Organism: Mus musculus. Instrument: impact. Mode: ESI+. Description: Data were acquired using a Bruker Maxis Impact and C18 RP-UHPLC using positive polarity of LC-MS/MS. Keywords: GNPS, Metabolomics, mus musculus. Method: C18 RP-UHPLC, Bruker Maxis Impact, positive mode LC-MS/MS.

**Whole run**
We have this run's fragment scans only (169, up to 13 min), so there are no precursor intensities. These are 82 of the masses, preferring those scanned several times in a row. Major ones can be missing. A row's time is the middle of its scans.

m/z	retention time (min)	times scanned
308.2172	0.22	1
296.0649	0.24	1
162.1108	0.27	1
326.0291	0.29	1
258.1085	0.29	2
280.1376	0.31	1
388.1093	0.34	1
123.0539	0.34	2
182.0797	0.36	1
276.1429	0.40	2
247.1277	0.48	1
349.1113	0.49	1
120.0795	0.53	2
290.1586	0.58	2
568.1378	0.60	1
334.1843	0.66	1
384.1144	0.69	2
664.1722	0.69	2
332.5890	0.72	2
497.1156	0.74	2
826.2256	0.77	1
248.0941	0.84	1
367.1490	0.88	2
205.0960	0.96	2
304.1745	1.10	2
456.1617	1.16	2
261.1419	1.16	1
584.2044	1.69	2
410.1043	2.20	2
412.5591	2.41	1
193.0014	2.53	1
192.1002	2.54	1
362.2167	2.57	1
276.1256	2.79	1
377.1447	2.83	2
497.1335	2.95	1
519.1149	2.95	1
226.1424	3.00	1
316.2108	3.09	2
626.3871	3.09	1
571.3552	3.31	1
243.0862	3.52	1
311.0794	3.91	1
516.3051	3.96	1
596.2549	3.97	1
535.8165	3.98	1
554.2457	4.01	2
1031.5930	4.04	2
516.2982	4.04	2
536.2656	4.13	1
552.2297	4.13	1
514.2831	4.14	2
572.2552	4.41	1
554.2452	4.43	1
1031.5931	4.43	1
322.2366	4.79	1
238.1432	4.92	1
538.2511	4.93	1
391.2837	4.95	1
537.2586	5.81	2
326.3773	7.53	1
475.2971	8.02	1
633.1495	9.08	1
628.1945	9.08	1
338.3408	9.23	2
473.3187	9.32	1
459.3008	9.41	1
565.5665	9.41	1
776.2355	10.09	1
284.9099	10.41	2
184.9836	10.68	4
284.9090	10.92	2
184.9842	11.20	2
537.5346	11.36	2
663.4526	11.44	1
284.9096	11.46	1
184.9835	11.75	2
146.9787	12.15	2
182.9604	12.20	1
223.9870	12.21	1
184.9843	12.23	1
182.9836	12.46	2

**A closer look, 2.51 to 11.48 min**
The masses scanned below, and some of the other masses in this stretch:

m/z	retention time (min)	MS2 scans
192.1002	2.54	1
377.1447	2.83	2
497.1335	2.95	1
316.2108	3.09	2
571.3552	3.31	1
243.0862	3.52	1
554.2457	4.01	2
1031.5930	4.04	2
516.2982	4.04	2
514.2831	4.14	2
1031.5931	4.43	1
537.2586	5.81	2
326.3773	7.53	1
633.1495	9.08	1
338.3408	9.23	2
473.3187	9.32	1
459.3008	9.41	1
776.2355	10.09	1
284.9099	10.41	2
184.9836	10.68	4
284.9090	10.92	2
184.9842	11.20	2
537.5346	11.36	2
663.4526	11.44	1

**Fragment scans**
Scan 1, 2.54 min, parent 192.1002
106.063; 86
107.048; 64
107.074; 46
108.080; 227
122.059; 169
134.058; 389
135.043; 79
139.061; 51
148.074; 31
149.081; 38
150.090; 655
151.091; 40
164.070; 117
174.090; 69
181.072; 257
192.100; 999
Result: The ion is C11H14NO2+. Likely class: Pyridines and derivatives.
Assigned peaks:
106.063 = C7H8N+ (loss of C4H6O2)
107.048 = C7H7O+ (loss of C4H7NO)
108.080 = C7H10N+ (loss of C4H4O2)
122.059 = C7H8NO+ (loss of C4H6O)
134.058 = C8H8NO+ (loss of C3H6O)
135.043 = C8H7O2+ (loss of C3H7N)
148.074 = C9H10NO+ (loss of C2H4O)
150.090 = C9H12NO+ (loss of C2H2O)
164.070 = C9H10NO2+ (loss of C2H4)
174.090 = C11H12NO+ (loss of H2O)
192.100 = C11H14NO2+ (precursor)

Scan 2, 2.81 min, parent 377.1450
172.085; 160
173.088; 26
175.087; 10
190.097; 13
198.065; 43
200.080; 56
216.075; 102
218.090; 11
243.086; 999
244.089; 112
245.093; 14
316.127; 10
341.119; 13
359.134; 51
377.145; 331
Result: Riboflavin, C17H20N4O6, [M+H]+, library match (level 2). SMILES Cc1cc2nc3c(=O)[nH]c(=O)nc-3n(CC(O)C(O)C(O)CO)c2cc1C. Belongs to Pteridines and derivatives.
Assigned peaks:
172.085 = C10H10N3+
198.065 = C11H8N3O+
200.080 = C11H10N3O+
243.086 = C12H11N4O2+
316.127 = C16H18N3O4+ (loss of CH3NO2)
341.119 = C17H17N4O4+ (loss of 2 H2O)
359.134 = C17H19N4O5+ (loss of H2O)
377.145 = C17H21N4O6+ (precursor)

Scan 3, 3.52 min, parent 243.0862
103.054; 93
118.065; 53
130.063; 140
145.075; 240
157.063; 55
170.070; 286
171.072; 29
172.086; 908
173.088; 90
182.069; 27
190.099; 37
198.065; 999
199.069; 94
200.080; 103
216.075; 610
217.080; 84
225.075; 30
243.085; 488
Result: C12H10N4O2, seen as [M+H]+. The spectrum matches lumichrome, c1(C)cc2nc3c(=O)[nH]c(=O)[nH]c3nc2cc1C (MSI level 2).
Assigned peaks:
103.054 = C8H7+
130.063 = C9H8N+
145.075 = C9H9N2+ (loss of C3H2N2O2)
170.070 = C10H8N3+ (loss of C2H3NO2)
172.086 = C10H10N3+ (loss of C2HNO2)
182.069 = C11H8N3+ (loss of CH3NO2)
198.065 = C11H8N3O+ (loss of CH3NO)
200.080 = C11H10N3O+ (loss of HNCO)
216.075 = C11H10N3O2+ (loss of HCN)
243.085 = C12H11N4O2+ (precursor)

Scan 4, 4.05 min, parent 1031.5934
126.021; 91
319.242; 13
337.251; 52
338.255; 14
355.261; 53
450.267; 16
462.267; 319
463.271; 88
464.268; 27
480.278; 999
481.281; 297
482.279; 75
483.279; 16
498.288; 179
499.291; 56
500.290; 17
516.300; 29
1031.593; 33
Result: The ion is C52H91N2O14S2+. Likely class: Steroids and steroid derivatives.
Assigned peaks:
126.021 = C2H8NO3S+
482.279 = C36H36N+
1031.593 = C52H91N2O14S2+ (precursor)

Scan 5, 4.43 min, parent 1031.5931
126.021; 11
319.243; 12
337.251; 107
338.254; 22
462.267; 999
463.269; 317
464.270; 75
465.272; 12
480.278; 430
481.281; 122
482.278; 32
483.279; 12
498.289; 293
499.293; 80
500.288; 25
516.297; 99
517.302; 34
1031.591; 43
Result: The ion is C52H91N2O14S2+. Likely class: Steroids and steroid derivatives.

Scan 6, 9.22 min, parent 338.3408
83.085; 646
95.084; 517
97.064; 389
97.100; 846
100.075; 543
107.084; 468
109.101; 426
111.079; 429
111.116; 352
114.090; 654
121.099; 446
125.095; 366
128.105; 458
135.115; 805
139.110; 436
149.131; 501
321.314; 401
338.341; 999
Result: Lipid FA 22:1 amide (C22H43NO, [M+H]+), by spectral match. The chain is known only by its carbons and double bonds. Class: fatty acid amide.
Assigned peaks:
83.085 = C6H11+
95.084 = C7H11+
97.064 = C6H9O+
97.100 = C7H13+
100.075 = C5H10NO+
107.084 = C8H11+
109.101 = C8H13+
111.079 = C7H11O+
111.116 = C8H15+
114.090 = C6H12NO+
121.099 = C9H13+
125.095 = C8H13O+
128.105 = C7H14NO+
135.115 = C10H15+
139.110 = C9H15O+
149.131 = C11H17+
338.341 = C22H44NO+ (precursor)

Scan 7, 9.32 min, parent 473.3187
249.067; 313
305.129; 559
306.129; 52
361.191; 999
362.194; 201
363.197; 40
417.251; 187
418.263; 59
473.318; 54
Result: Ion C29H46O3P+, likely [M+H]+ of C29H45O3P; structure open. Likely class: Benzene and substituted derivatives.
Assigned peaks:
361.191 = C21H30O3P+
417.251 = C25H38O3P+ (loss of C4H8)
473.318 = C29H46O3P+ (precursor)
Possible structures for C29H45O3P [M+H]+ (probability):
0.25 CC(C)(C)c1ccc(OP(C)(=O)Oc2ccc(C(C)(C)C)cc2C(C)(C)C)c(C(C)(C)C)c1
0.14 bis(2,4-ditert-butylphenyl) methyl phosphite, COP(Oc1ccc(C(C)(C)C)cc1C(C)(C)C)Oc1ccc(C(C)(C)C)cc1C(C)(C)C
0.11 Cc1cc(C(C)(C)C)c(OP(O)Oc2ccc(C(C)(C)C)cc2C(C)(C)C)c(C(C)(C)C)c1
0.50 none of these

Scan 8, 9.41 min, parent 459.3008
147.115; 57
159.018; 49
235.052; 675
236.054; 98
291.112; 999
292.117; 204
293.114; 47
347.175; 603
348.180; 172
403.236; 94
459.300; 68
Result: Ion C28H44O3P+, likely [M+H]+ of C28H43O3P; structure open. Likely class: Benzene and substituted derivatives.
Assigned peaks:
147.115 = C11H15+
291.112 = C16H20O3P+
347.175 = C20H28O3P+
403.236 = C24H36O3P+ (loss of C4H8)
459.300 = C28H44O3P+ (precursor)
Possible structures for C28H43O3P [M+H]+ (probability):
0.49 bis(2,4-ditert-butylphenyl) hydrogen phosphite, CC(C)(C)c1ccc(OP(O)Oc2ccc(C(C)(C)C)cc2C(C)(C)C)c(C(C)(C)C)c1
0.03 bis(3,5-ditert-butylphenyl) hydrogen phosphite, CC(C)(C)c1cc(OP(O)Oc2cc(C(C)(C)C)cc(C(C)(C)C)c2)cc(C(C)(C)C)c1
0.03 bis(3,4-ditert-butylphenyl) hydrogen phosphite, CC(C)(C)c1ccc(OP(O)Oc2ccc(C(C)(C)C)c(C(C)(C)C)c2)cc1C(C)(C)C
0.45 none of these

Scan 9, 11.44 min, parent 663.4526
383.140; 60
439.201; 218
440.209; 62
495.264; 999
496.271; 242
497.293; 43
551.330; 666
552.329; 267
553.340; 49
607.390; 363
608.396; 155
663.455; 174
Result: Putatively Tris(2,4-di-tert-butylphenyl)phosphate (C42H63O4P, [M+H]+): CC(C)(C)c1ccc(OP(=O)(Oc2ccc(C(C)(C)C)cc2C(C)(C)C)Oc2ccc(C(C)(C)C)cc2C(C)(C)C)c(C(C)(C)C)c1 Regioisomers cannot be ruled out by MS2. Class: Organic phosphoric acids and derivatives.
Assigned peaks:
439.201 = C26H32O4P+
495.264 = C30H40O4P+
496.271 = C30H41O4P+•
552.329 = C34H49O4P+•
553.340 = C34H50O4P+

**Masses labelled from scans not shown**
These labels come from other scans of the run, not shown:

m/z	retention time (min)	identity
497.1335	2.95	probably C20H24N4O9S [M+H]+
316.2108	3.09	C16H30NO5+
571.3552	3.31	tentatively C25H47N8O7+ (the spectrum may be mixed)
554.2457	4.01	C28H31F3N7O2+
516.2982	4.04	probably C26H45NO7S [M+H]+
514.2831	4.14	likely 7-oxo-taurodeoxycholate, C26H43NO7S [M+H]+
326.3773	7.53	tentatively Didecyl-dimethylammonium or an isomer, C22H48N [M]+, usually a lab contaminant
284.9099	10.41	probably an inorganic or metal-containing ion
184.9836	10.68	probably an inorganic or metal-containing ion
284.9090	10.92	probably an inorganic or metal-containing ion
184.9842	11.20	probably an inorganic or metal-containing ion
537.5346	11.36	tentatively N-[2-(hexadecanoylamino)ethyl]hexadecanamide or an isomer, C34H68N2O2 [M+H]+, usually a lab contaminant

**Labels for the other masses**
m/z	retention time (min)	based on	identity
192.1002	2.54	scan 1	C11H14NO2+
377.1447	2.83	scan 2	putatively Riboflavin, C17H20N4O6 [M+H]+
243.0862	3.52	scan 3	putatively lumichrome, C12H10N4O2 [M+H]+
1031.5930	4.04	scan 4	C52H91N2O14S2+
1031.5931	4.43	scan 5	C52H91N2O14S2+
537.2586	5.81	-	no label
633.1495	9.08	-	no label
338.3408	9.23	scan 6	putatively FA 22:1 amide, C22H43NO [M+H]+, usually a lab contaminant
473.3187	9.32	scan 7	probably C29H45O3P [M+H]+
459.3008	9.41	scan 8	probably C28H43O3P [M+H]+
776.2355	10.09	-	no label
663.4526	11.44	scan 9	putatively Tris(2,4-di-tert-butylphenyl)phosphate, C42H63O4P [M+H]+, usually a lab contaminant